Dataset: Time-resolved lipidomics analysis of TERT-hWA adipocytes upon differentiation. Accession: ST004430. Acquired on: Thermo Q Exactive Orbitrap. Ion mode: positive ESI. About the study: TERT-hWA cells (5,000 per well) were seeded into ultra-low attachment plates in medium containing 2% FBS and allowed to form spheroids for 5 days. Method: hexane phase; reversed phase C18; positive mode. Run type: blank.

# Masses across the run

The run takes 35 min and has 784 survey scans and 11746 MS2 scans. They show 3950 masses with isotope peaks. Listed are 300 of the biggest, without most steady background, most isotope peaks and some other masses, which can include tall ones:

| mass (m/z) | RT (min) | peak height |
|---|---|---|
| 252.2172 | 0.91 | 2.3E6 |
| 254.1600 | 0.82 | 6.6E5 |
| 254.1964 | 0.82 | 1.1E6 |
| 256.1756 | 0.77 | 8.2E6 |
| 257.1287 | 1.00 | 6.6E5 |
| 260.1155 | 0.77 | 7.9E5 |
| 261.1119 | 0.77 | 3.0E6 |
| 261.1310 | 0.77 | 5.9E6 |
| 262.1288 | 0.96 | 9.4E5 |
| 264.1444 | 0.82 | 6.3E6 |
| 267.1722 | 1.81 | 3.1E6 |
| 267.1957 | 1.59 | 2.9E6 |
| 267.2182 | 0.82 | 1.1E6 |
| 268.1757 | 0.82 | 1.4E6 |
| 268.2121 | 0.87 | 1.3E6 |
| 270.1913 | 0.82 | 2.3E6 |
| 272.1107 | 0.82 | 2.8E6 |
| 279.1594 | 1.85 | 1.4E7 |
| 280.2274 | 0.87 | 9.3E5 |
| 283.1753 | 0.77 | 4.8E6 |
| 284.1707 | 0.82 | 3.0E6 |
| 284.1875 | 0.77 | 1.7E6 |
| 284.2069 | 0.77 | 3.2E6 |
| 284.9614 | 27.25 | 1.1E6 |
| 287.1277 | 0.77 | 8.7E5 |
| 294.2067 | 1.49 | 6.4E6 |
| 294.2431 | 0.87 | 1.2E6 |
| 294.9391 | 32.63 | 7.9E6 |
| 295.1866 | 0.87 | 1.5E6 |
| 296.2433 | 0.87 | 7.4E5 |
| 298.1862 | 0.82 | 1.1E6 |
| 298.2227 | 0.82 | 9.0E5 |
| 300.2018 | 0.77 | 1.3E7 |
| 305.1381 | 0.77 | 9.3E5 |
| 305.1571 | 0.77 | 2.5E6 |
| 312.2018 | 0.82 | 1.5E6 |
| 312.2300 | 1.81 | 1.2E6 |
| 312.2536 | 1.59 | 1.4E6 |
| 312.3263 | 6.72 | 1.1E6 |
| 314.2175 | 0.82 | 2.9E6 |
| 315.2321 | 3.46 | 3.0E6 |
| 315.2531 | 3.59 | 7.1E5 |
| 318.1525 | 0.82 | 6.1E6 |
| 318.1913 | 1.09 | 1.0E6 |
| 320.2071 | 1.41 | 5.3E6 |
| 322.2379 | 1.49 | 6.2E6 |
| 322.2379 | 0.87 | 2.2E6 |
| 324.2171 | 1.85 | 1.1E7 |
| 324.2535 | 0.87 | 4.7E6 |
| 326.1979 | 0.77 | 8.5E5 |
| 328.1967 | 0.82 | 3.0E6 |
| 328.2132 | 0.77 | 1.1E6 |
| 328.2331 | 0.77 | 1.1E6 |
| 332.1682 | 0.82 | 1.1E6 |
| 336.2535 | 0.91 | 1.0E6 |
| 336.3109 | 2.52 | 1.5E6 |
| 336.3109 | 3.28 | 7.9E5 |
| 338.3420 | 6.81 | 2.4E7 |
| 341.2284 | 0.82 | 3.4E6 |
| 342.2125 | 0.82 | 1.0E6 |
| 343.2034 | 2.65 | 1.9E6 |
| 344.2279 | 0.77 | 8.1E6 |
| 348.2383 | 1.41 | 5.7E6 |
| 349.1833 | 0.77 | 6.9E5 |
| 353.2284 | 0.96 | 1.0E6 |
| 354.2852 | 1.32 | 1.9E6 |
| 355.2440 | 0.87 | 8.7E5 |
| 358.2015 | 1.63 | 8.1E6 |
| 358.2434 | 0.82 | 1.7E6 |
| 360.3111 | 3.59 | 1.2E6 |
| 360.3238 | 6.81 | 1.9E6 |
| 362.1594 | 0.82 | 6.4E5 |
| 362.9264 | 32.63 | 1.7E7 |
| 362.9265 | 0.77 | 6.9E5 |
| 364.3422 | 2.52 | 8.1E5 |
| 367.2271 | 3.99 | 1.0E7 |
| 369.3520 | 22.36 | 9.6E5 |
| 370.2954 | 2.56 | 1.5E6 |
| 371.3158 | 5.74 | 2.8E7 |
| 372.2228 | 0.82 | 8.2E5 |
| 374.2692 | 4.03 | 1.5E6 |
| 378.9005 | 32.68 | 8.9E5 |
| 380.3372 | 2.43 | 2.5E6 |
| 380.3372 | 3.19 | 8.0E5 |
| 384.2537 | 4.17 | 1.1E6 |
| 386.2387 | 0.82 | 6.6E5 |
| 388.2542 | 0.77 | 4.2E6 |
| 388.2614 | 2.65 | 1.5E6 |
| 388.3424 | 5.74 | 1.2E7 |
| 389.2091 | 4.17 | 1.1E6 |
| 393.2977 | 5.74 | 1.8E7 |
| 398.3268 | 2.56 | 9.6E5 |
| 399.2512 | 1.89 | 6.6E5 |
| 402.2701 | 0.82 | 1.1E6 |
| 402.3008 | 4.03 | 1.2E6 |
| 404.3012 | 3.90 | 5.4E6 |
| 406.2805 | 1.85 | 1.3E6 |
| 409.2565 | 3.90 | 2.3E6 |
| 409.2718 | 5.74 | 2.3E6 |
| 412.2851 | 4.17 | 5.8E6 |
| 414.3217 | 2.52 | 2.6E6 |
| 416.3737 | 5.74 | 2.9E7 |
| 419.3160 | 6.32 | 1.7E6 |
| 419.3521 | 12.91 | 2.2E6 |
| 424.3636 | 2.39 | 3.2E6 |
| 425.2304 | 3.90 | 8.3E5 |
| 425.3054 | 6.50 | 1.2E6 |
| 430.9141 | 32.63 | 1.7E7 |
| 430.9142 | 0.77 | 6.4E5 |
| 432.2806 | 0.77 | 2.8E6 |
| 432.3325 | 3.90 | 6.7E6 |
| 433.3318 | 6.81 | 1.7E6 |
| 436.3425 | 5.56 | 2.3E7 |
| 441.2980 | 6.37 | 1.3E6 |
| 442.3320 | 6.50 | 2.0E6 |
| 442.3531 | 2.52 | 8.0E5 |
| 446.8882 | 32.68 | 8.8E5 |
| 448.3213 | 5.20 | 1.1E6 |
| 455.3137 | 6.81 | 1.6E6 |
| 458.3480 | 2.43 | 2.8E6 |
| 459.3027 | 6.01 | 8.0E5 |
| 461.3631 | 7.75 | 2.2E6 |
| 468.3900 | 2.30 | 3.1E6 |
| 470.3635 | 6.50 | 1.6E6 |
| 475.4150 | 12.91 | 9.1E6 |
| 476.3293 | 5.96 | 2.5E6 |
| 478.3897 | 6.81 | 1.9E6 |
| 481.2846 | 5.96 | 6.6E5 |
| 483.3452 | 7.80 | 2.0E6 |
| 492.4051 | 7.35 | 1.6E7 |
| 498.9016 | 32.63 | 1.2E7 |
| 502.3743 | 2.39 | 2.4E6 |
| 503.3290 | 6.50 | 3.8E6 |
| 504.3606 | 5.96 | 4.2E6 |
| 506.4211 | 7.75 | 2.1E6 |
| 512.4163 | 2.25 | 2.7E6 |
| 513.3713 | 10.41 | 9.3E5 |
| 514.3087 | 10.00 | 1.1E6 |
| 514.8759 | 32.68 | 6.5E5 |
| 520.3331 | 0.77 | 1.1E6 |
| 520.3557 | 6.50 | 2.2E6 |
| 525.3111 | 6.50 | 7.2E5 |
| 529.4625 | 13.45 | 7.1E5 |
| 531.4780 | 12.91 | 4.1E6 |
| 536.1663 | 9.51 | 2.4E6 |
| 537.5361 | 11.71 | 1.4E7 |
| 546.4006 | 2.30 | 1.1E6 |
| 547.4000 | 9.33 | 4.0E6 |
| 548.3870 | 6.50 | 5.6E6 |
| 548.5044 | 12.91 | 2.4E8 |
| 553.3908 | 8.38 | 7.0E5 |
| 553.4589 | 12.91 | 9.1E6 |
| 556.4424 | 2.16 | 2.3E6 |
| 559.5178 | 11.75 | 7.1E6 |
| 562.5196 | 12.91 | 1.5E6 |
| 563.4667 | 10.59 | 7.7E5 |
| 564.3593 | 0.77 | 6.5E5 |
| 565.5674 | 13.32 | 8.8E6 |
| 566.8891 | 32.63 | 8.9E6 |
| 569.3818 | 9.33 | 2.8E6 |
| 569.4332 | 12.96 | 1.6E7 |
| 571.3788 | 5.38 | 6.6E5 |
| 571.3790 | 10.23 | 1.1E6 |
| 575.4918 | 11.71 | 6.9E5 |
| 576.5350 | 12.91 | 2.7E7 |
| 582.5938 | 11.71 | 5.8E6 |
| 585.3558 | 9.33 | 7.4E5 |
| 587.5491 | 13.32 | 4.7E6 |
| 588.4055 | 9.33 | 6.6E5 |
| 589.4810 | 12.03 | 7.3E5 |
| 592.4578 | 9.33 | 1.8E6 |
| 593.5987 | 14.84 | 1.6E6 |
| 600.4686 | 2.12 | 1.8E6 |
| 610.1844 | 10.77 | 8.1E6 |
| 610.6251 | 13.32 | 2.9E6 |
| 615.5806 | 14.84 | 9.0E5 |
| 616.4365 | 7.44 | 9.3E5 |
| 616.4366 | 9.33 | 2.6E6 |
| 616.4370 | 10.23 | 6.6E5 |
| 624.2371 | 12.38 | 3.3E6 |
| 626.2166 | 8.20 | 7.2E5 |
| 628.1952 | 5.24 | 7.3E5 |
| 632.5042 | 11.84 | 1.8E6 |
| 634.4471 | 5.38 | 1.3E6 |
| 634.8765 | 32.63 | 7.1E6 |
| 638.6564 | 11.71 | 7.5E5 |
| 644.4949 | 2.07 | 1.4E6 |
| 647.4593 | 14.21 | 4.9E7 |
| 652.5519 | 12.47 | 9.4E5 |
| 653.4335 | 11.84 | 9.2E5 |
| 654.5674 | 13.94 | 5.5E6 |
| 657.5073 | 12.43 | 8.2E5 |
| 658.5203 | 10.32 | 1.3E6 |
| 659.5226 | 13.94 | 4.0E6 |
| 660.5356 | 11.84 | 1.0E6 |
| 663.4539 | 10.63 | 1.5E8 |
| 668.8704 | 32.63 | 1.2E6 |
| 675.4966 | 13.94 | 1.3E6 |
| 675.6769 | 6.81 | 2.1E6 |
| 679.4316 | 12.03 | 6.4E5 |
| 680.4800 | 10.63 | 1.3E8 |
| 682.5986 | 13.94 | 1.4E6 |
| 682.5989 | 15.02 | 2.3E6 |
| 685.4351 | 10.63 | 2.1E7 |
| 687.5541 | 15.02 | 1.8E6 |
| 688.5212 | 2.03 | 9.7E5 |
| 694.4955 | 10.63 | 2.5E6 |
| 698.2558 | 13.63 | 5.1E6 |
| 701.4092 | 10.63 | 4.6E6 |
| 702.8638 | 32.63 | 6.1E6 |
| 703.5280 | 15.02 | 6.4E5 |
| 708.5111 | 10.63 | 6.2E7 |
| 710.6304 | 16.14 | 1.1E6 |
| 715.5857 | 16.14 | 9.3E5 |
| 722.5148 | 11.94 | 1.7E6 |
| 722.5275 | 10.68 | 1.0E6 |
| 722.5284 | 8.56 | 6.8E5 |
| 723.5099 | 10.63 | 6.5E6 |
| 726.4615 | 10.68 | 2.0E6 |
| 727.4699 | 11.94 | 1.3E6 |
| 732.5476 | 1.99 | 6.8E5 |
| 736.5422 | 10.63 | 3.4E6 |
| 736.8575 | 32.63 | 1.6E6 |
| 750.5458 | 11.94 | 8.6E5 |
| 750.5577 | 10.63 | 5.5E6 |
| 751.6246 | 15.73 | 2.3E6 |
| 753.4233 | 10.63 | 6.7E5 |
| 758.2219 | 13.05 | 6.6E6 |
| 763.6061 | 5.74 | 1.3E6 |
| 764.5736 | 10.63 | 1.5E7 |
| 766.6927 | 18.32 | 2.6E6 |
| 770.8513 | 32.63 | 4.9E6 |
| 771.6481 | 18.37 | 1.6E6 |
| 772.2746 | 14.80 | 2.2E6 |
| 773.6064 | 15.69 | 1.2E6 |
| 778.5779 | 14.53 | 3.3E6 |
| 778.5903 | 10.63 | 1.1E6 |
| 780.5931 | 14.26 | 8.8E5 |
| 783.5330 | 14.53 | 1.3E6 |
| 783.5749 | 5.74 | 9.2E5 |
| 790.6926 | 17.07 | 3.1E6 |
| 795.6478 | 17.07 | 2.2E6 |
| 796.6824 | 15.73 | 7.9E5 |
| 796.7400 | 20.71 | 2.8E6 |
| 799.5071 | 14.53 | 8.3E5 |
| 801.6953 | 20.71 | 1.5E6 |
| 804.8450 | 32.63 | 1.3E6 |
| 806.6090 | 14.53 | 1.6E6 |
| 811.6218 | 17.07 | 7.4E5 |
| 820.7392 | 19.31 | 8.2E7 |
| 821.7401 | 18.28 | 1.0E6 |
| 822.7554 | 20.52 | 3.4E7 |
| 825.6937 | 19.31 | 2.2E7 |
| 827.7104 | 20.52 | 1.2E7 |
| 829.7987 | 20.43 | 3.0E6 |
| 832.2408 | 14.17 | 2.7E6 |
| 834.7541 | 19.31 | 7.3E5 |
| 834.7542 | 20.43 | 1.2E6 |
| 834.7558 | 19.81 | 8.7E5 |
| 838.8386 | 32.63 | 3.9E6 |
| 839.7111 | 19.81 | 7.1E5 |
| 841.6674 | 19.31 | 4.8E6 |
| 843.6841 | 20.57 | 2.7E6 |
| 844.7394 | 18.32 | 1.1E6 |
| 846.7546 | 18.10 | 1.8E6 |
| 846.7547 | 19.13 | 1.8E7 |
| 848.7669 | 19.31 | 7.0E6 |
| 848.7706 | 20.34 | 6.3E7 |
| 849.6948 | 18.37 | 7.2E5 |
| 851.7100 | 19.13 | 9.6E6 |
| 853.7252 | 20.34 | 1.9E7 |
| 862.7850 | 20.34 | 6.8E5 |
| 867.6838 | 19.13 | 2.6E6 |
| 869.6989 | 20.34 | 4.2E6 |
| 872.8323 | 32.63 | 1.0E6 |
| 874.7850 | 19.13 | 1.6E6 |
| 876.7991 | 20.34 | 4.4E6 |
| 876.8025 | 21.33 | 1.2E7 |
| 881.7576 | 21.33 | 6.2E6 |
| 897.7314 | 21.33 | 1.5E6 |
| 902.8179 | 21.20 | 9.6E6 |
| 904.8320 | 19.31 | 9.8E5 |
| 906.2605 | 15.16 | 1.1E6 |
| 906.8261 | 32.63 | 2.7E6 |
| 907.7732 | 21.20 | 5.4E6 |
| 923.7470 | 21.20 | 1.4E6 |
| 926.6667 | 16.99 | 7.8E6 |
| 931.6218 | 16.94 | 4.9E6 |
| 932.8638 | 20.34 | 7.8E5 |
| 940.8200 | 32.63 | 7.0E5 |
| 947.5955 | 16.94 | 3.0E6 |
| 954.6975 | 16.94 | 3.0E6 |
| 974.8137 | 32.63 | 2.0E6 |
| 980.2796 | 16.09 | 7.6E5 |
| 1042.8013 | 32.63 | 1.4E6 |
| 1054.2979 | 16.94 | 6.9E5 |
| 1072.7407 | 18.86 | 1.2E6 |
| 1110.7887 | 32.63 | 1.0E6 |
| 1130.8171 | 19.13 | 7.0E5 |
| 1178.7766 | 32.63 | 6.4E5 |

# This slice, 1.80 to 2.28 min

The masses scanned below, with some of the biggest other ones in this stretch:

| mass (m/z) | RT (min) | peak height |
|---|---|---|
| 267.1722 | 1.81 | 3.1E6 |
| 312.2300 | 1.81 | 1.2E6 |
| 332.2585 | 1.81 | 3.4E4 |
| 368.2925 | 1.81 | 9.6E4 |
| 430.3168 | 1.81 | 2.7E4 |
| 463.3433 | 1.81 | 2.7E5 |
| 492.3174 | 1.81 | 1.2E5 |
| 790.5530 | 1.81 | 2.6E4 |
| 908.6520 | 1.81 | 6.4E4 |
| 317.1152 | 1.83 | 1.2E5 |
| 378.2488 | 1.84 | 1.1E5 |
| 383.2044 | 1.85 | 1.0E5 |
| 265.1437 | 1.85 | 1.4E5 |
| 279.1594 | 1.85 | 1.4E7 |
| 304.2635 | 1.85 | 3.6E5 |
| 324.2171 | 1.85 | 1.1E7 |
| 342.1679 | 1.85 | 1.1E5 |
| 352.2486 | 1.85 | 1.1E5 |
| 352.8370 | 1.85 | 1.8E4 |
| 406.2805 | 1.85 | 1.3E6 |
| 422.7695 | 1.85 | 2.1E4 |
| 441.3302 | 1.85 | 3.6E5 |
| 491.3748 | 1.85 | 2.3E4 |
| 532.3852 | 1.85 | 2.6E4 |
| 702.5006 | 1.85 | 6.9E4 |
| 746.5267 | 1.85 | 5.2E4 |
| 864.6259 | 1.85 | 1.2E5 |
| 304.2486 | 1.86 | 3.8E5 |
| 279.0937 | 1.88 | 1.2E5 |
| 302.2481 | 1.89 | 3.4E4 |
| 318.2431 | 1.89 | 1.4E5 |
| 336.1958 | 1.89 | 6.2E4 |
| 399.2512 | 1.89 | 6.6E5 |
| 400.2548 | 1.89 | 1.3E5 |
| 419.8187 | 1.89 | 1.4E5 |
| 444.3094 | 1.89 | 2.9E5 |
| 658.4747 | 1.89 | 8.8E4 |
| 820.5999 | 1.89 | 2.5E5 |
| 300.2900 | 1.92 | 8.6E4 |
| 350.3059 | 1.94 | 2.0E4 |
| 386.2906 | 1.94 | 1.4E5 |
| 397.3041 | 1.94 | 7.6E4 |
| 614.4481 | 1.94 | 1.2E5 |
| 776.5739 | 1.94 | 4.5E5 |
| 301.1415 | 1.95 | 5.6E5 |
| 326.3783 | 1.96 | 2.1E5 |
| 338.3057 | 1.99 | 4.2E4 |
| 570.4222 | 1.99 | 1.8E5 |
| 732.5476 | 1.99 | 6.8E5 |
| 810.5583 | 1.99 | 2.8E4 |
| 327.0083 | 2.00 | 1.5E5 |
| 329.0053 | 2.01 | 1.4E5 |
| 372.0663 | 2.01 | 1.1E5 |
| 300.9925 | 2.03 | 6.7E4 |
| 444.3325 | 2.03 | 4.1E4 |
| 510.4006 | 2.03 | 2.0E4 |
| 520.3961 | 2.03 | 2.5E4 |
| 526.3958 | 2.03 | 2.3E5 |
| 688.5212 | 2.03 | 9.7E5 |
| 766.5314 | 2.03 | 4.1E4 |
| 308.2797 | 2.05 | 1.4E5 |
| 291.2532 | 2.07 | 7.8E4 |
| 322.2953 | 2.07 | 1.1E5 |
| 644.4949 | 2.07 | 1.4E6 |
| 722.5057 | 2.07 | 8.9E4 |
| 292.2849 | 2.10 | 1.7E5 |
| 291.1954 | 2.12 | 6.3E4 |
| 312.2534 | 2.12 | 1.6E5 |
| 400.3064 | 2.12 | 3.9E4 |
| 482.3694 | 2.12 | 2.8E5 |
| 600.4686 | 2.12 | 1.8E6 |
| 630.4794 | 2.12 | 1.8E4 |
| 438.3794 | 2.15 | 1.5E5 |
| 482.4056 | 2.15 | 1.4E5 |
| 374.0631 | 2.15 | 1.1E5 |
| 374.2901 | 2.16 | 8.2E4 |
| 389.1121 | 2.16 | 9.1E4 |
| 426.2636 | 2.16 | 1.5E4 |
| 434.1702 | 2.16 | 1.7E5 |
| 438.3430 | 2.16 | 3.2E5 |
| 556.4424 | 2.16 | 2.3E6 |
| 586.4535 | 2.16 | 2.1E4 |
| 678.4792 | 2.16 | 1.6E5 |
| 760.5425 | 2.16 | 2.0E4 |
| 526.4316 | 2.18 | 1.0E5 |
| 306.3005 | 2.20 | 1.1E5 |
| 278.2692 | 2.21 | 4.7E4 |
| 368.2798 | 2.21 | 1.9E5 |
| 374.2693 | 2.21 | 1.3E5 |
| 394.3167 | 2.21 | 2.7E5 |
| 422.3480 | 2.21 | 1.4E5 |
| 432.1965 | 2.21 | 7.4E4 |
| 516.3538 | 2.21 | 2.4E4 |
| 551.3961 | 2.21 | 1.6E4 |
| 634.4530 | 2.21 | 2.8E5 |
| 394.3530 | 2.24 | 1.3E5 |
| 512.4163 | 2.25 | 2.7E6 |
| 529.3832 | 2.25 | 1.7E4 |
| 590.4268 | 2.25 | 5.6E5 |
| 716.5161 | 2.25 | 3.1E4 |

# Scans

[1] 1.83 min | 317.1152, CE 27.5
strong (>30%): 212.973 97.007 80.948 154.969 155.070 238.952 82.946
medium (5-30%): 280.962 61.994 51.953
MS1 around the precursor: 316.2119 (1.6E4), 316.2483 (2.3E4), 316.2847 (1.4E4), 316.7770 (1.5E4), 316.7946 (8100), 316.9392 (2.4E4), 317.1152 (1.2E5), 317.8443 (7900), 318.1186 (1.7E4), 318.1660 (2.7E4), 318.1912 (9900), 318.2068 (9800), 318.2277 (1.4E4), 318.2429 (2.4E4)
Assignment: The ion is C16H22KO4+. Another ion of the same compound would help confirm this. Much of the strong signal is not assigned to this ion.

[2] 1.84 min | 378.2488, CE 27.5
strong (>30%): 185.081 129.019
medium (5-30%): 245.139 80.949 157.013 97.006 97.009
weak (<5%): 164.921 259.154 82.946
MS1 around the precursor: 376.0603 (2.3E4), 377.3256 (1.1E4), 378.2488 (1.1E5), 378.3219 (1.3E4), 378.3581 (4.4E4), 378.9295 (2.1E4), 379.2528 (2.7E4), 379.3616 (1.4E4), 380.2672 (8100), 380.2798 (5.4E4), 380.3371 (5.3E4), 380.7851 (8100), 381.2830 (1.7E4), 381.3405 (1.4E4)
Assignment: [M+NH4]+ of C18H32O7, probably Tributyl citrate, CCCCOC(=O)CC(O)(CC(=O)OCCCC)C(=O)OCCCC. Estimated probability 0.71.
Chance of each structure for C18H32O7 [M+NH4]+: Tributyl citrate, CCCCOC(=O)CC(O)(CC(=O)OCCCC)C(=O)OCCCC, p=0.71; tris(2-methylpropyl) 2-hydroxypropane-1,2,3-tricarboxylate, CC(C)COC(=O)CC(O)(CC(=O)OCC(C)C)C(=O)OCC(C)C, p=0.05; dibutyl 2-(1-butylperoxyethenyl)-2-hydroxybutanedioate, C=C(OOCCCC)C(O)(CC(=O)OCCCC)C(=O)OCCCC, p=0.03; other, p=0.21
Peak assignments: 129.019: C5H5O4+; 157.013: C6H5O5+; 185.081: C9H13O4+; 245.139: C12H21O5+ (*C(O)(CC(=O)OCCCC)C(=O)OCCCC); 259.154: C13H23O5+ (loss of C5H13NO2)

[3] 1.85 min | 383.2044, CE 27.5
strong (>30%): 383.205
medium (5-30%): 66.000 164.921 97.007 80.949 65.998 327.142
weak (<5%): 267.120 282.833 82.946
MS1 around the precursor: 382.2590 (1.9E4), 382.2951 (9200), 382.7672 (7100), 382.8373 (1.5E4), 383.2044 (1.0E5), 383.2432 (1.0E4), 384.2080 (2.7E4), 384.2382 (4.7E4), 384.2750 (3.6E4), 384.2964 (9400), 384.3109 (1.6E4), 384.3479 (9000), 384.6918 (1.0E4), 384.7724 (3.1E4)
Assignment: The ion is C18H32NaO7+. A better scan would help confirm this.

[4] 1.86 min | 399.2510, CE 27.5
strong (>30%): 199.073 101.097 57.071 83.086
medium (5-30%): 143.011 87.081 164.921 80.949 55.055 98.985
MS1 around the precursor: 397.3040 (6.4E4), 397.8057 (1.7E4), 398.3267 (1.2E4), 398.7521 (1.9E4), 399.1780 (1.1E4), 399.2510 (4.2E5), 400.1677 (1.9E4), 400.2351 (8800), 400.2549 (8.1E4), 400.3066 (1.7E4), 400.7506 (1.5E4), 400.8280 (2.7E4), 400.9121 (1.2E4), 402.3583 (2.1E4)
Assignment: [M+H]+ of C18H39O7P, probably Tri(butoxyethyl)phosphate, CCCCOCCOP(=O)(OCCOCCCC)OCCOCCCC. Estimated probability 0.82.
Chance of each structure for C18H39O7P [M+H]+: Tri(butoxyethyl)phosphate, CCCCOCCOP(=O)(OCCOCCCC)OCCOCCCC, p=0.82; other, p=0.18
Peak assignments: 55.055: C4H7+; 57.071: C4H9+ (*CCCC); 83.086: C6H11+; 87.081: C5H11O+ (*COCCCC); 98.985: H4O4P+; 101.097: C6H13O+ (*CCOCCCC); 143.011: C2H8O5P+; 199.073: C6H16O5P+

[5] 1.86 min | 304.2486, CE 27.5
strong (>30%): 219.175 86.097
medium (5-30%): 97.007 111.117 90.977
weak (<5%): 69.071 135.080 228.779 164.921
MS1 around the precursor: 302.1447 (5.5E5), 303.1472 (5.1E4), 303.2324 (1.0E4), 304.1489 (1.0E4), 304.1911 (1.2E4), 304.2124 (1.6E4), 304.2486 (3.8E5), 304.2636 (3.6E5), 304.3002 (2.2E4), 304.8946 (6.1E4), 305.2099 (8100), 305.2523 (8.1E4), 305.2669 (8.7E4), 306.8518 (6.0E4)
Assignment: Tentative composition C16H34NO4+. A better scan would help confirm this. Estimated probability 0.85. The spectrum may be mixed.
Peak assignments: 69.071: C5H9+; 111.117: C8H15+ (loss of C8H19NO4); 219.175: C15H23O+

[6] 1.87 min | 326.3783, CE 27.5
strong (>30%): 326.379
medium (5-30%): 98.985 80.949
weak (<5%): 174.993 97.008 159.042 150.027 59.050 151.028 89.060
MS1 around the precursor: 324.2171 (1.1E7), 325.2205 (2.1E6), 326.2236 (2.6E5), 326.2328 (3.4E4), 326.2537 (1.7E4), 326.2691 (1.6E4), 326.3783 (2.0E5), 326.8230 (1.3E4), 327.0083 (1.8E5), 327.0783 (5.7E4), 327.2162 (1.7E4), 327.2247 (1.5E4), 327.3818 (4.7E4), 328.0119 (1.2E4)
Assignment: Tentative composition C22H48N+. This spectrum alone may not be enough to confirm it. The spectrum may be mixed.

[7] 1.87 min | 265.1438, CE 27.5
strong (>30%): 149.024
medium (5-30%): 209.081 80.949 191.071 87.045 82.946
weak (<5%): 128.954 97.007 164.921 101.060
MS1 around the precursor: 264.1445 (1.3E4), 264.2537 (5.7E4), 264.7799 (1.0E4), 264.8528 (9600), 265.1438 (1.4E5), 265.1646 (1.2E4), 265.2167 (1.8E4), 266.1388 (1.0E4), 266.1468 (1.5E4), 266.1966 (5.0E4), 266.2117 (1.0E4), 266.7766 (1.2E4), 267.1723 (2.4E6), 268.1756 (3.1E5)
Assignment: C15H21O4+; most likely C15H20O4 as [M+H]+. No structure assigned. Estimated probability 0.98.
Peak assignments: 87.045: C4H7O2+ (loss of C11H14O2); 149.024: C8H5O3+ (loss of C7H16O); 191.071: C11H11O3+ (loss of C4H10O); 209.081: C11H13O4+ (loss of C4H8)

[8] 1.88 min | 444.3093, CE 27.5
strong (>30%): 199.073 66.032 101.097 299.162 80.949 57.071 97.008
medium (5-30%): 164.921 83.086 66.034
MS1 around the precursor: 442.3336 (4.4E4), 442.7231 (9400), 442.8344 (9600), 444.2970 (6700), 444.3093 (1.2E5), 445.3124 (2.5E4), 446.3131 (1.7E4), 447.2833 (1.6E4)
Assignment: Tentative composition C20H47NO7P+. A better scan would help confirm this. Estimated probability 0.86.
Peak assignments: 57.071: C4H9+; 83.086: C6H11+; 101.097: C6H13O+; 199.073: C6H16O5P+; 299.162: C12H28O6P+ (loss of C8H19NO)

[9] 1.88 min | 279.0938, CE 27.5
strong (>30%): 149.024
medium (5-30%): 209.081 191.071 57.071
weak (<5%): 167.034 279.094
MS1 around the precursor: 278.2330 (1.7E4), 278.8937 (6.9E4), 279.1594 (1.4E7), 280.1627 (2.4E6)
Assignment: Tentative composition C18H16OP+. Much of the strong signal is not assigned to this ion. The spectrum may be mixed.

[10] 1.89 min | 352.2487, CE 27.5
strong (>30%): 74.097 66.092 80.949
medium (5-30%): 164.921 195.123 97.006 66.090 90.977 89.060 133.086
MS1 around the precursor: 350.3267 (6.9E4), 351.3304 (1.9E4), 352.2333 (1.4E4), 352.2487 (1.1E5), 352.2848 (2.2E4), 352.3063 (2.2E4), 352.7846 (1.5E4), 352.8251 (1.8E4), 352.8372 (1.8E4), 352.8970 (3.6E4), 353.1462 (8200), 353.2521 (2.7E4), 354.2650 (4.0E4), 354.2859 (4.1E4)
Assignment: The ion is C20H34NO4+. A better scan would help confirm this. Much of the strong signal is not assigned to this ion.

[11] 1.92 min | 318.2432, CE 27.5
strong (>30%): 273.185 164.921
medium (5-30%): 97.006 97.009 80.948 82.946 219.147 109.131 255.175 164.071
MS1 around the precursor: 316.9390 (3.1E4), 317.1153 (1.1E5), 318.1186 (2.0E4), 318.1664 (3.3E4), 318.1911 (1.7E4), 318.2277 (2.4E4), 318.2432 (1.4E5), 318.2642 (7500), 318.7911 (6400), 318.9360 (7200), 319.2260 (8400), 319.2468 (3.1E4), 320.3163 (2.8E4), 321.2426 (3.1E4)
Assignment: Tentative composition C20H32NO2+. A better scan would help confirm this. Much of the strong signal is not assigned to this ion.

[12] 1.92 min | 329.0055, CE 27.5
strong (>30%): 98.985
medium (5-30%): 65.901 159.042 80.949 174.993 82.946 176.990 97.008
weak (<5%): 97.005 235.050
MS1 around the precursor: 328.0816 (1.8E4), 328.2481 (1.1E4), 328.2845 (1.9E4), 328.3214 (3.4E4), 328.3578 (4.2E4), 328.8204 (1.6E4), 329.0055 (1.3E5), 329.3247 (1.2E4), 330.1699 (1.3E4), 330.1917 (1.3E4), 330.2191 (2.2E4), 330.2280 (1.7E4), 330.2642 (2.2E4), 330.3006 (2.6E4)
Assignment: The ion is C9H19Cl3O4P+. What was isolated is the M+2 isotope of that ion.

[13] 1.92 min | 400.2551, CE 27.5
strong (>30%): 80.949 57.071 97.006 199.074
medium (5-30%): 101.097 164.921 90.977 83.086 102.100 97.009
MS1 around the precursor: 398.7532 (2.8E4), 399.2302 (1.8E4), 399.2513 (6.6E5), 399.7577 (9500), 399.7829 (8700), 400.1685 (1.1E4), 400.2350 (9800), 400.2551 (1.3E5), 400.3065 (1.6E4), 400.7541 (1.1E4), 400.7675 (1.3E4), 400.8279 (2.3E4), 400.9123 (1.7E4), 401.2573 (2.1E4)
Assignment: The ion is C18H40O7P+. What was isolated is the M+1 isotope of that ion.

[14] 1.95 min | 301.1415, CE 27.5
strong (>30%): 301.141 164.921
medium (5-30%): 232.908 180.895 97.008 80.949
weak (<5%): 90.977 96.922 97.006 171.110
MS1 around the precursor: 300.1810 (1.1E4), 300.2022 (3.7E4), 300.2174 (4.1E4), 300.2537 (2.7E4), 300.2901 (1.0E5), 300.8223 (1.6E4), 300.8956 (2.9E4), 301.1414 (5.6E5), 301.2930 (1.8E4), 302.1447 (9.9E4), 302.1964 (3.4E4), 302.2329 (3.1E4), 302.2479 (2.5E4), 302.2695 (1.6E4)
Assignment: The ion is C16H22NaO4+. Another ion of the same compound would help confirm this.

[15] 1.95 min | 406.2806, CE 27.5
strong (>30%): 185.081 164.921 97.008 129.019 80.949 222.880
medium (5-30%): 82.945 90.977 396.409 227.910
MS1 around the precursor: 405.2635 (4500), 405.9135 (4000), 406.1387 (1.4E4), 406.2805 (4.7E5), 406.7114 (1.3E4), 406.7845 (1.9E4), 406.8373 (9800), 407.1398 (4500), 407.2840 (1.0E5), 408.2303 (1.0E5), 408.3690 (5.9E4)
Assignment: The ion is C20H40NO7+. A better scan would help confirm this. Much of the strong signal is not assigned to this ion.

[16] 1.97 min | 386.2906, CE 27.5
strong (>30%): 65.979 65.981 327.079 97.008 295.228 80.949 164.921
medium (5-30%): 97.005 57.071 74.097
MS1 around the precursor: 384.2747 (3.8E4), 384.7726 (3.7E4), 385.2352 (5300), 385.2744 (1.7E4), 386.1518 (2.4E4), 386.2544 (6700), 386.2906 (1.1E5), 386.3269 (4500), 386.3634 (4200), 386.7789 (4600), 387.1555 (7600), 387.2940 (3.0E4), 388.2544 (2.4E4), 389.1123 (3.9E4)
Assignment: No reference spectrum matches. Formula: undetermined. Neutral losses: C3H9NO2 to 295.228.

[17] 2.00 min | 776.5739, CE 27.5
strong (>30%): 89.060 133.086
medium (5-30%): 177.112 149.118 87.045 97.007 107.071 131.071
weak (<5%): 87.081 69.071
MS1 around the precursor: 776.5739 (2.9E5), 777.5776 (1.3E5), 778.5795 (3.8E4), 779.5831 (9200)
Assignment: Tentative composition C38H82NO14+. Estimated probability 0.50.
Chance of each structure for C38H78O14 [M+NH4]+: CCCCCCCCCCCCOCCOCCOCCOCCOCCOCCOCCOCCOCCOCCOCCOCCOCCO, p=0.42; other, p=0.58
Peak assignments: 87.045: C4H7O2+; 87.081: C5H11O+; 89.060: C4H9O2+; 107.071: C4H11O3+; 131.071: C6H11O3+; 133.086: C6H13O3+; 149.118: C7H17O3+; 177.112: C8H17O4+

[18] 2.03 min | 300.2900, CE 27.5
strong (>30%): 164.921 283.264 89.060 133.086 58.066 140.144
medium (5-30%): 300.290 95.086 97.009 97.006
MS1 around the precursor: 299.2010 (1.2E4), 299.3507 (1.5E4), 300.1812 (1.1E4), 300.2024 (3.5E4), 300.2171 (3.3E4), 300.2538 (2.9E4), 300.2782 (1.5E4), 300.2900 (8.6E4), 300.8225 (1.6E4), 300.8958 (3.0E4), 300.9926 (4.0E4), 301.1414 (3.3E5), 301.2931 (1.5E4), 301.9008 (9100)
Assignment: Tentative composition C18H38NO2+. The spectrum may be mixed.

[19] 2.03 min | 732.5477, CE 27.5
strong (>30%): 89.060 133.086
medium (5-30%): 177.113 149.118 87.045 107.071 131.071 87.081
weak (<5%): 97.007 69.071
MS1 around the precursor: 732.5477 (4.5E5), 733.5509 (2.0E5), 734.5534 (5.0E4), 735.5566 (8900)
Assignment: Tentatively CCCCCCCCCCCCOCCOCCOCCOCCOCCOCCOCCOCCOCCOCCOCCOCCO or a related isomer (C36H74O13, [M+NH4]+). Estimated probability 0.50.
Peak assignments: 69.071: C5H9+; 87.045: C4H7O2+; 87.081: C5H11O+; 89.060: C4H9O2+; 107.071: C4H11O3+; 131.071: C6H11O3+; 133.086: C6H13O3+; 149.118: C7H17O3+; 177.113: C8H17O4+

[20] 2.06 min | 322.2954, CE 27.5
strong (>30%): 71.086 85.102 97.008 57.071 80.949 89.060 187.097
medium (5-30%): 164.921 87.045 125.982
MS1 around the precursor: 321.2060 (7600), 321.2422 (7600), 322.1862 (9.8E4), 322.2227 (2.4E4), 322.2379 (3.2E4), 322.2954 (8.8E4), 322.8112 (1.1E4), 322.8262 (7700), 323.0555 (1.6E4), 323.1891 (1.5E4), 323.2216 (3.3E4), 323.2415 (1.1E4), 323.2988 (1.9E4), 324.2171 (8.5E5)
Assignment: Tentative composition C17H40NO4+. Another ion of the same compound would help confirm this. The spectrum may be mixed.

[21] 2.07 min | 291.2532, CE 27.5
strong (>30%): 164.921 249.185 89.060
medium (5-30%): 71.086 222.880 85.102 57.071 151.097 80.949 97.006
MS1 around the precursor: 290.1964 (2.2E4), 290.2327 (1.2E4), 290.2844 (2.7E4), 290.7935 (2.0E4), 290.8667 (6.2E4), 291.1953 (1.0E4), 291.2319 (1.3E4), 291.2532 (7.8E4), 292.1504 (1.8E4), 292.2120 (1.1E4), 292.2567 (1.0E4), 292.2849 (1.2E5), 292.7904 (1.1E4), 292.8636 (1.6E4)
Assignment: Tentative composition C16H35O4+. Another ion of the same compound would help confirm this. Much of the strong signal is not assigned to this ion. The spectrum may be mixed.

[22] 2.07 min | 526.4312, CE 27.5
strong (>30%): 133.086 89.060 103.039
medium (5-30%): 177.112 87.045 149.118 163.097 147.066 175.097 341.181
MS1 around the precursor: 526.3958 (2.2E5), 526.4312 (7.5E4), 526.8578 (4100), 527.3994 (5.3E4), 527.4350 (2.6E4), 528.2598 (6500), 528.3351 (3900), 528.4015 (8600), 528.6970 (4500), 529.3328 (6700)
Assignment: Tentatively CCCCCCCCCCCCCOCCOCCOCCOCCOCCOCCOCCO or a related isomer (C27H56O8, [M+NH4]+). Estimated probability 0.52. Class: Organooxygen compounds. The spectrum may be mixed.
Peak assignments: 87.045: C4H7O2+; 103.039: C4H7O3+; 147.066: C6H11O4+; 149.118: C7H17O3+; 163.097: C7H15O4+; 175.097: C8H15O4+

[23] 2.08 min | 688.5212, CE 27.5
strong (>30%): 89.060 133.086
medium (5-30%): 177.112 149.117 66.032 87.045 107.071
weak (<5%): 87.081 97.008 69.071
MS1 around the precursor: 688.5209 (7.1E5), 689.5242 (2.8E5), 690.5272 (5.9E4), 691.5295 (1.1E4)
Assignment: C34H74NO12+; most likely C34H70O12 as [M+NH4]+. No structure assigned. Estimated probability 0.85. Class: Organooxygen compounds.
Chance of each structure for C34H70O12 [M+NH4]+: CCCCCCCCCCCCOCCOCCOCCOCCOCCOCCOCCOCCOCCOCCOCCO, p=0.36; CCCCCCCCCCC(C)OCCOCCOCCOCCOCCOCCOCCOCCOCCOCCOCCO (in silico), p=0.04; other, p=0.60
Peak assignments: 87.045: C4H7O2+; 89.060: C4H9O2+; 107.071: C4H11O3+; 133.086: C6H13O3+; 149.117: C7H17O3+; 177.112: C8H17O4+

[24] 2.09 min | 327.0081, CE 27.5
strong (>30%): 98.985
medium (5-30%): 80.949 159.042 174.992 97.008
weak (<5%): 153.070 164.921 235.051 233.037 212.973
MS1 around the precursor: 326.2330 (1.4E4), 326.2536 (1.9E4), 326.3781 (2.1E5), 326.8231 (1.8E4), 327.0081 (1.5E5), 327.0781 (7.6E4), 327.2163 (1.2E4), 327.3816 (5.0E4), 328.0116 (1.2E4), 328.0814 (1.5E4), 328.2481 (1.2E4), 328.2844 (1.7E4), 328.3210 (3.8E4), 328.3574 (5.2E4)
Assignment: Tentative composition C9H19Cl3O4P+. The spectrum may be mixed.

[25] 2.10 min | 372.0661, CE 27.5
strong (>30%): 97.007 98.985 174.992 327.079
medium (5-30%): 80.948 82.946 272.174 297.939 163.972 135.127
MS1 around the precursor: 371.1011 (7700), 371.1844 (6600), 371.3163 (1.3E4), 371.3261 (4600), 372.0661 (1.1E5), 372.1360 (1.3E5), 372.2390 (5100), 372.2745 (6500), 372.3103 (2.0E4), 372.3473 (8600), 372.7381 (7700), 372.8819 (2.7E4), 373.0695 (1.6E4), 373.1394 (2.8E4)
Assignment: Likely inorganic or metal-containing ion. A better scan would help confirm this. Estimated probability 0.78. The spectrum may be mixed.

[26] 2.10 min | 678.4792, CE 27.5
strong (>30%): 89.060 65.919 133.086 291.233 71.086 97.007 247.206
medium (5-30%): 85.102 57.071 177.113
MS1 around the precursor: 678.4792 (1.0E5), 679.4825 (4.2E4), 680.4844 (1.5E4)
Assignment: C35H68NO11+; most likely C35H64O11 as [M+NH4]+. No structure assigned. Estimated probability 0.93.
Chance of each structure for C35H64O11 [M+NH4]+: CCCCCCCCCc1ccc(OCCOCCOCCOCCOCCOCCOCCOCCOCCOCCO)cc1, p=0.29; CCCCCCC(C)(C)c1ccc(OCCOCCOCCOCCOCCOCCOCCOCCOCCOCCO)cc1, p=0.14; CC(C)C(C)CC(C)(C)c1ccc(OCCOCCOCCOCCOCCOCCOCCOCCOCCOCCO)cc1, p=0.06; CC(C)CCCCCCc1ccc(OCCOCCOCCOCCOCCOCCOCCOCCOCCOCCO)cc1, p=0.03; other, p=0.48
Peak assignments: 57.071: C4H9+; 71.086: C5H11+; 85.102: C6H13+; 89.060: C4H9O2+; 133.086: C6H13O3+; 177.113: C8H17O4+; 247.206: C17H27O+; 291.233: C19H31O2+

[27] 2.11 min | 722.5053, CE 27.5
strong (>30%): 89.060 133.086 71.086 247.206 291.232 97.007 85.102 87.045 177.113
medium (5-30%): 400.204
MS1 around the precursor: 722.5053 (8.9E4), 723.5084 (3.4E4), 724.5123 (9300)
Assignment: Tentatively CCCCCCCCCc1ccc(OCCOCCOCCOCCOCCOCCOCCOCCOCCOCCOCCO)cc1 or a related isomer (C37H68O12, [M+NH4]+). Estimated probability 0.52. Class: Phenol ethers.
Chance of each structure for C37H68O12 [M+NH4]+: CCCCCCCCCc1ccc(OCCOCCOCCOCCOCCOCCOCCOCCOCCOCCOCCO)cc1, p=0.37; CCCCCCC(C)(C)c1ccc(OCCOCCOCCOCCOCCOCCOCCOCCOCCOCCOCCO)cc1, p=0.11; CCC(C)CCC(CC)c1ccc(OCCOCCOCCOCCOCCOCCOCCOCCOCCOCCOCCO)cc1, p=0.06; other, p=0.46
Peak assignments: 71.086: C5H11+; 85.102: C6H13+; 87.045: C4H7O2+; 89.060: C4H9O2+; 133.086: C6H13O3+; 177.113: C8H17O4+; 247.206: C17H27O+; 291.232: C19H31O2+

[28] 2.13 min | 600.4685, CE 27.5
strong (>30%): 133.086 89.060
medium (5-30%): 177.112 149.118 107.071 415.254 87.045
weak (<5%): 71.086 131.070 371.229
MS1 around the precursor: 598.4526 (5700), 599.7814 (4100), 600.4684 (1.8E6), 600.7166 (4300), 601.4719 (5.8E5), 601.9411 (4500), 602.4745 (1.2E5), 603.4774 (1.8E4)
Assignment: Likely Polidocanol, CCCCCCCCCCCCOCCOCCOCCOCCOCCOCCOCCOCCOCCO or a close isomer (C30H62O10, [M+NH4]+). Estimated probability 0.86. Class: Organooxygen compounds.
Peak assignments: 87.045: C4H7O2+; 89.060: C4H9O2+; 107.071: C4H11O3+; 133.086: C6H13O3+; 149.118: C7H17O3+; 177.112: C8H17O4+; 415.254: C18H39O10+ (loss of C12H27N)

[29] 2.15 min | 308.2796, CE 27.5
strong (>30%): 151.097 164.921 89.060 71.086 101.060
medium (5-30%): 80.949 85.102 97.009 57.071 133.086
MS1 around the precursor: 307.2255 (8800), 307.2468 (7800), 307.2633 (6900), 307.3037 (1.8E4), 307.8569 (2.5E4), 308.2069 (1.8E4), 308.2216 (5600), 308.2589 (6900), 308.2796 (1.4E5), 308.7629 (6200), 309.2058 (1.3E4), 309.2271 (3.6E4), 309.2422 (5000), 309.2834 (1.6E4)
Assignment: C16H38NO4+; most likely C16H34O4 as [M+NH4]+. No structure assigned. Estimated probability 0.83. Class: Organooxygen compounds.
Chance of each structure for C16H34O4 [M+NH4]+: 2-[2-(2-decoxyethoxy)ethoxy]ethanol, CCCCCCCCCCOCCOCCOCCO, p=0.21; 2-[2-(2-decan-2-yloxyethoxy)ethoxy]ethanol, CCCCCCCCC(C)OCCOCCOCCO, p=0.16; 2-[2-[2-(3-methylnonoxy)ethoxy]ethoxy]ethanol, CCCCCCC(C)CCOCCOCCOCCO, p=0.03; 2-[2-(2-decan-3-yloxyethoxy)ethoxy]ethanol, CCCCCCCC(CC)OCCOCCOCCO, p=0.03; other, p=0.57
Peak assignments: 57.071: C4H9+; 71.086: C5H11+; 85.102: C6H13+; 101.060: C5H9O2+; 151.097: C6H15O4+ (loss of C10H23N)

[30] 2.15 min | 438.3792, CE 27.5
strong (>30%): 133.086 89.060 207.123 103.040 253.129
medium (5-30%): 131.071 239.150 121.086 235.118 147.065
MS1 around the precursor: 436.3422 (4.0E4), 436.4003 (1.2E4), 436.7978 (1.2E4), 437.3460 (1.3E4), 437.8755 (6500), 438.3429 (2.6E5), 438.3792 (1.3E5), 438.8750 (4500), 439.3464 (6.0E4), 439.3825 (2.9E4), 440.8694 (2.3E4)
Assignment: Tentative composition C23H52NO6+. A better scan would help confirm this. Estimated probability 0.72. The spectrum may be mixed.
Chance of each structure for C23H48O6 [M+NH4]+: 2-[2-[2-[2-(2-tridecoxyethoxy)ethoxy]ethoxy]ethoxy]ethanol, CCCCCCCCCCCCCOCCOCCOCCOCCOCCO, p=0.25; CCCCCCCCC(CCCC)OCCOCCOCCOCCOCCO, p=0.03; CCCCCCCC(CCCCC)OCCOCCOCCOCCOCCO, p=0.03; other, p=0.69
Peak assignments: 103.040: C4H7O3+; 121.086: C5H13O3+; 131.071: C6H11O3+; 147.065: C6H11O4+; 207.123: C9H19O5+; 239.150: C10H23O6+ (loss of C13H29N)

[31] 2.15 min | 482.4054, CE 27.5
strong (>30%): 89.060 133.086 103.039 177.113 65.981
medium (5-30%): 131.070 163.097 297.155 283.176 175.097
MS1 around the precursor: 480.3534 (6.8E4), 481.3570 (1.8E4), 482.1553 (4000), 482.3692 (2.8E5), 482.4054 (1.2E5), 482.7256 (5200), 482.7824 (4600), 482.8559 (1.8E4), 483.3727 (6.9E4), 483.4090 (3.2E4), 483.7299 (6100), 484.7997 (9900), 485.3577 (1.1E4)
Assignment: Tentative composition C25H56NO7+. Estimated probability 0.56. The spectrum may be mixed.
Chance of each structure for C25H52O7 [M+NH4]+: CCCCCCCCCCCCCOCCOCCOCCOCCOCCOCCO, p=0.26; CCCCCCCCCCCC(C)OCCOCCOCCOCCOCCOCCO (in silico), p=0.03; other, p=0.71
Peak assignments: 103.039: C4H7O3+; 131.070: C6H11O3+; 163.097: C7H15O4+; 175.097: C8H15O4+; 283.176: C12H27O7+ (loss of C13H29N)

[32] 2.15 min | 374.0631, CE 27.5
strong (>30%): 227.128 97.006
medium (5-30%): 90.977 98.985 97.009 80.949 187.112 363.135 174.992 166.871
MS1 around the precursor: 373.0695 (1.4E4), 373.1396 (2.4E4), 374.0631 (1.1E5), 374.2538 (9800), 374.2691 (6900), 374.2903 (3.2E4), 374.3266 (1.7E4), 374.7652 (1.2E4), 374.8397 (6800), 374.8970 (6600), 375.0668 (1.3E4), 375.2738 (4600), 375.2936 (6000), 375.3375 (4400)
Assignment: Likely inorganic or metal-containing ion. A better scan would help confirm this. Estimated probability 0.78.

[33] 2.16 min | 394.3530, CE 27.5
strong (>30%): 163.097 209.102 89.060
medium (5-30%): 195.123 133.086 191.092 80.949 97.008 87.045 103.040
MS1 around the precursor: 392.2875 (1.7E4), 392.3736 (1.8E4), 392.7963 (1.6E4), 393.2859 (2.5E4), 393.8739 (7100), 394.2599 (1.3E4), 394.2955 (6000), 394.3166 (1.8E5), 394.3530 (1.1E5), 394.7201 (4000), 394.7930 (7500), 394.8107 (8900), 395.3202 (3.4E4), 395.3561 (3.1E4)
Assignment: C21H48NO5+; most likely C21H44O5 as [M+NH4]+. No structure assigned. A better scan would help confirm this. Estimated probability 0.85. The spectrum may be mixed.
Chance of each structure for C21H44O5 [M+NH4]+: 2-[2-[2-(2-tridecoxyethoxy)ethoxy]ethoxy]ethanol, CCCCCCCCCCCCCOCCOCCOCCOCCO, p=0.18; CCCCCCCCCCCC(C)OCCOCCOCCOCCO (in silico), p=0.03; other, p=0.79
Peak assignments: 87.045: C4H7O2+; 103.040: C4H7O3+; 163.097: C7H15O4+; 195.123: C8H19O5+ (loss of C13H29N)

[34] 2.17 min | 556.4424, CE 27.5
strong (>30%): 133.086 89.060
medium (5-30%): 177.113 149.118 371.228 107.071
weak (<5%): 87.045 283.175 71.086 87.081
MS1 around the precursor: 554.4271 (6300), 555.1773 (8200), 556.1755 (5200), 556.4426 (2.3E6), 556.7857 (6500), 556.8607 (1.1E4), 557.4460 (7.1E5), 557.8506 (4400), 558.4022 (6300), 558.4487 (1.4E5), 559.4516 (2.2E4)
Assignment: Likely Octaethylene glycol monododecyl ether, CCCCCCCCCCCCOCCOCCOCCOCCOCCOCCOCCOCCO or a close isomer (C28H58O9, [M+NH4]+). Estimated probability 0.70.
Peak assignments: 87.045: C4H7O2+; 89.060: C4H9O2+; 107.071: C4H11O3+; 133.086: C6H13O3+; 149.118: C7H17O3+; 177.113: C8H17O4+; 371.228: C16H35O9+ (loss of C12H27N)

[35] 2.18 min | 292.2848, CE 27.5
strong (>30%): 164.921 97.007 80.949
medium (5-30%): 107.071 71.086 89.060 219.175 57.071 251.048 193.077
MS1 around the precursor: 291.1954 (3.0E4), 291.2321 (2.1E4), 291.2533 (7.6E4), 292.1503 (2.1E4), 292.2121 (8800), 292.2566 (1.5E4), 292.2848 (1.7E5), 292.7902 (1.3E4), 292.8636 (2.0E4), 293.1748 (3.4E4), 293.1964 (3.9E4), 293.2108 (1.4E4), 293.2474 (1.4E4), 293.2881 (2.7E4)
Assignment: Tentative composition C16H38NO3+. Much of the strong signal is not assigned to this ion.

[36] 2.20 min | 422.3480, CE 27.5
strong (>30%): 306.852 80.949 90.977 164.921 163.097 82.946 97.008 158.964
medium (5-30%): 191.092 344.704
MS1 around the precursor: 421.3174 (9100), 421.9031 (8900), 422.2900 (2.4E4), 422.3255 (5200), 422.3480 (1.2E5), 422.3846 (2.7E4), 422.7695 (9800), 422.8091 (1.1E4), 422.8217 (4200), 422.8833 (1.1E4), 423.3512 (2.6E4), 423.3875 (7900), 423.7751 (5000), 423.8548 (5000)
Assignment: Tentative composition C22H48NO6+. Another ion of the same compound would help confirm this. Much of the strong signal is not assigned to this ion.

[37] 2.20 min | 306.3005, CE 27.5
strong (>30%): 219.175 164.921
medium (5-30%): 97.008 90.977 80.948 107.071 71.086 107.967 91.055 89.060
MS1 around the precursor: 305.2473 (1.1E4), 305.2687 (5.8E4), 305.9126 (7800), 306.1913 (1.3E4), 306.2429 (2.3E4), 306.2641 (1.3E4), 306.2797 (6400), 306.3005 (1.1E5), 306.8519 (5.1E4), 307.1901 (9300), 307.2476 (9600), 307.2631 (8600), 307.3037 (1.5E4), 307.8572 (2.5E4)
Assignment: Tentative composition C17H40NO3+. A better scan would help confirm this. Much of the strong signal is not assigned to this ion.

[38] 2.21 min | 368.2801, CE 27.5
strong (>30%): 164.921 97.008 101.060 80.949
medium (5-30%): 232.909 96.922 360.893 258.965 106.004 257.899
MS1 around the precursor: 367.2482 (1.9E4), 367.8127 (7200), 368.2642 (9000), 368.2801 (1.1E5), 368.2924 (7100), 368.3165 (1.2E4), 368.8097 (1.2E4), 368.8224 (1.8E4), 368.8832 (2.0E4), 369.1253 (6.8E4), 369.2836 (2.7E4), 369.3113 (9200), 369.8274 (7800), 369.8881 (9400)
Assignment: Tentative composition C21H38NO4+. A better scan would help confirm this. Much of the strong signal is not assigned to this ion.

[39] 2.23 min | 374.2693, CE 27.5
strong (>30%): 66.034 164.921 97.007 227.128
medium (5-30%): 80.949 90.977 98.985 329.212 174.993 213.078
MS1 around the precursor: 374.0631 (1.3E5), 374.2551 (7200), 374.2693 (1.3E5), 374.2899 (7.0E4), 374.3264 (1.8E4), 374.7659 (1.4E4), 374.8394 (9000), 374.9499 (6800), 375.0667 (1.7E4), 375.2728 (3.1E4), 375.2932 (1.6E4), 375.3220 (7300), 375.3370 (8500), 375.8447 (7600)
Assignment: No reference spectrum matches. Formula: undetermined. Small ions: 66.034 C4H4N+. The spectrum may be mixed.

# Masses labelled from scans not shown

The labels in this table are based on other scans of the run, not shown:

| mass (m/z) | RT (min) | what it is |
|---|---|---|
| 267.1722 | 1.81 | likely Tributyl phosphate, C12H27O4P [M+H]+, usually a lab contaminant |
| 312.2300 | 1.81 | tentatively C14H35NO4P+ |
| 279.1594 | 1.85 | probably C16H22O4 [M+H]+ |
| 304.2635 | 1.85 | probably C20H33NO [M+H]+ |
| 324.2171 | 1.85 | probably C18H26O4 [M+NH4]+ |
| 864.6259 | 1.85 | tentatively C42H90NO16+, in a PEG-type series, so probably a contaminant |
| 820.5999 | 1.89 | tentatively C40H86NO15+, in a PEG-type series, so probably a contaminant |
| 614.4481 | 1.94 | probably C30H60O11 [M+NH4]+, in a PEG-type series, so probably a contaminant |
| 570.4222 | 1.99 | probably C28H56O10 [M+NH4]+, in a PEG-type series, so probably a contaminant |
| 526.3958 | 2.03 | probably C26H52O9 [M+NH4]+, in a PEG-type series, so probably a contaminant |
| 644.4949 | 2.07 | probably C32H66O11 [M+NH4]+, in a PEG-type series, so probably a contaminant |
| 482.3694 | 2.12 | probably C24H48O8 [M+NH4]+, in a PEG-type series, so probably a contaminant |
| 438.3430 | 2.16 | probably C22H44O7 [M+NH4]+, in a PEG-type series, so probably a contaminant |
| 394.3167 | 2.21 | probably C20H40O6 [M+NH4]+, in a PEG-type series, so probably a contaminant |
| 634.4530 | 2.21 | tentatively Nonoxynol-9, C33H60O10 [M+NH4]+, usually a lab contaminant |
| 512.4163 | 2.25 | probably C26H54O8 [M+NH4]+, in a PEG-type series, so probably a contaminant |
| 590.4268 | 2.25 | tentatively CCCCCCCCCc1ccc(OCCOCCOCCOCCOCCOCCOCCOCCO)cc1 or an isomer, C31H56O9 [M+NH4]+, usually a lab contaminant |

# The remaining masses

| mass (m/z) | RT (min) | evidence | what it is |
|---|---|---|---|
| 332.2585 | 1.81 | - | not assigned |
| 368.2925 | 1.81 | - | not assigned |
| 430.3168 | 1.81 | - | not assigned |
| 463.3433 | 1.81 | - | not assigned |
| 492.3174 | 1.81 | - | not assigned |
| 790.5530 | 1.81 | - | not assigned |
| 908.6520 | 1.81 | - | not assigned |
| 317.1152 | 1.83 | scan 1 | probably C16H22KO4+ (the spectrum may be mixed) |
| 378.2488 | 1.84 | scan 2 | likely Tributyl citrate, C18H32O7 [M+NH4]+, usually a lab contaminant |
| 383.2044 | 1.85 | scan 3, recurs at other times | probably C18H32NaO7+ (perhaps background, or a peak's tail) |
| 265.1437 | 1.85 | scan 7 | probably C15H20O4 [M+H]+ |
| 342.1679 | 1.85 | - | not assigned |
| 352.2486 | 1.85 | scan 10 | probably C20H34NO4+ (the spectrum may be mixed) |
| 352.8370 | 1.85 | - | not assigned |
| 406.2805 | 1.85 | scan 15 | probably C20H40NO7+ (the spectrum may be mixed) |
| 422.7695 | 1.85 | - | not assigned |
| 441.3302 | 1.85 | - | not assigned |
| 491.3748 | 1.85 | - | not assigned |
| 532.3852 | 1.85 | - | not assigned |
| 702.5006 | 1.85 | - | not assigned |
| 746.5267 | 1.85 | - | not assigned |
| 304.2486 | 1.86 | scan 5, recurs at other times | tentatively C16H34NO4+ (the spectrum may be mixed) (perhaps background, or a peak's tail) |
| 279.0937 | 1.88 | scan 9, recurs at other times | tentatively C18H16OP+ (the spectrum may be mixed) (perhaps background, or a peak's tail) |
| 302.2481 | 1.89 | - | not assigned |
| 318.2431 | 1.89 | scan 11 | tentatively C20H32NO2+ (the spectrum may be mixed) |
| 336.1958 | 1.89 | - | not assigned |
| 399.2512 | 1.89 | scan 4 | likely Tri(butoxyethyl)phosphate, C18H39O7P [M+H]+, usually a lab contaminant |
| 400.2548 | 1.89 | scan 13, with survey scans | probably an isotope peak of 399.2512 |
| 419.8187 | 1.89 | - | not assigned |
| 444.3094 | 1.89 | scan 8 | tentatively C20H47NO7P+ |
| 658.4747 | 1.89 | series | likely a PEG-type polymer or detergent, in a series 44.026 Da apart in neutral mass |
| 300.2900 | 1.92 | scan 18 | tentatively C18H38NO2+ (the spectrum may be mixed) |
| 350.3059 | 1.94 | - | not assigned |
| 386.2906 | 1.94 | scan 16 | not assigned |
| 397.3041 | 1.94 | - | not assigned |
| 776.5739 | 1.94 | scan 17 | tentatively C38H82NO14+, in a PEG-type series, so probably a contaminant |
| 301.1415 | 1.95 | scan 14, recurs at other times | probably C16H22NaO4+ (perhaps background, or a peak's tail) |
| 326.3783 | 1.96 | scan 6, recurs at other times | tentatively C22H48N+ (the spectrum may be mixed) (perhaps background, or a peak's tail) |
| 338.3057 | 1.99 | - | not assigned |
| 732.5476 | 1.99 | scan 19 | tentatively CCCCCCCCCCCCOCCOCCOCCOCCOCCOCCOCCOCCOCCOCCOCCOCCO or an isomer, C36H74O13 [M+NH4]+, usually a lab contaminant |
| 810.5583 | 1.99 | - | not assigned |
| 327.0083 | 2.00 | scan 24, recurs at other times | tentatively C9H19Cl3O4P+ (the spectrum may be mixed) (perhaps background, or a peak's tail) |
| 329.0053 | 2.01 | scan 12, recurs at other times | perhaps an isotope peak of C9H19Cl3O4P+ (perhaps background, or a peak's tail) |
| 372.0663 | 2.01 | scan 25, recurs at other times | probably an inorganic or metal-containing ion (perhaps background, or a peak's tail) |
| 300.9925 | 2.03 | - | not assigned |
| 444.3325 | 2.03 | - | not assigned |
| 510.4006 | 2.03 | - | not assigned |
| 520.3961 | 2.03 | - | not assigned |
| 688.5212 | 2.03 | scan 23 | probably C34H70O12 [M+NH4]+, in a PEG-type series, so probably a contaminant |
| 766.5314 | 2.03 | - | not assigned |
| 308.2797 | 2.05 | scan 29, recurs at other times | probably C16H34O4 [M+NH4]+ (perhaps background, or a peak's tail) |
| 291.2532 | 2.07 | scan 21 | tentatively C16H35O4+ (the spectrum may be mixed) |
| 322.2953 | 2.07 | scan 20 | tentatively C17H40NO4+ (the spectrum may be mixed) |
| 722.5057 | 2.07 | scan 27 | tentatively CCCCCCCCCc1ccc(OCCOCCOCCOCCOCCOCCOCCOCCOCCOCCOCCO)cc1 or an isomer, C37H68O12 [M+NH4]+, usually a lab contaminant |
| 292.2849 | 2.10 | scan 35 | tentatively C16H38NO3+ (the spectrum may be mixed) |
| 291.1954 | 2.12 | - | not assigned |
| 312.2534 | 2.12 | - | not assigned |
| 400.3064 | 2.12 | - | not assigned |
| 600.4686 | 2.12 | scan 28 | likely Polidocanol or an isomer, C30H62O10 [M+NH4]+, usually a lab contaminant |
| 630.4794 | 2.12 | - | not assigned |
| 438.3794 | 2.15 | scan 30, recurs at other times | tentatively C23H52NO6+ (the spectrum may be mixed) (perhaps background, or a peak's tail) |
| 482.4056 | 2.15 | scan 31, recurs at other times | tentatively C25H56NO7+ (the spectrum may be mixed) (perhaps background, or a peak's tail) |
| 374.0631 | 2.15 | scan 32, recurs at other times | probably an inorganic or metal-containing ion (perhaps background, or a peak's tail) |
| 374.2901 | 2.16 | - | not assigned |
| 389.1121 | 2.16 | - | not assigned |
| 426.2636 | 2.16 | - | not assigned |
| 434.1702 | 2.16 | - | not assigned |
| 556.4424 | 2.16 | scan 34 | likely Octaethylene glycol monododecyl ether or an isomer, C28H58O9 [M+NH4]+, usually a lab contaminant |
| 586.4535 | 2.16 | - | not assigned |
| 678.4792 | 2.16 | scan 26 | probably C35H64O11 [M+NH4]+, in a PEG-type series, so probably a contaminant |
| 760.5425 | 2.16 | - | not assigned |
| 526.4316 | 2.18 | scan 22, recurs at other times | tentatively CCCCCCCCCCCCCOCCOCCOCCOCCOCCOCCOCCO or an isomer, C27H56O8 [M+NH4]+ (the spectrum may be mixed), usually a lab contaminant (perhaps background, or a peak's tail) |
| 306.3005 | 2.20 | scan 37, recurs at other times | tentatively C17H40NO3+ (the spectrum may be mixed) (perhaps background, or a peak's tail) |
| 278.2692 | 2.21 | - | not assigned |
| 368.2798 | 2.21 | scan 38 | tentatively C21H38NO4+ (the spectrum may be mixed) |
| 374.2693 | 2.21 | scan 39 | not assigned |
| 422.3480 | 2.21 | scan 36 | tentatively C22H48NO6+ (the spectrum may be mixed) |
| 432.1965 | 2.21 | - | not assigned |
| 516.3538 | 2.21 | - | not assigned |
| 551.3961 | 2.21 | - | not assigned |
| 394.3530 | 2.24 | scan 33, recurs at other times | probably C21H44O5 [M+NH4]+ (the spectrum may be mixed) (perhaps background, or a peak's tail) |
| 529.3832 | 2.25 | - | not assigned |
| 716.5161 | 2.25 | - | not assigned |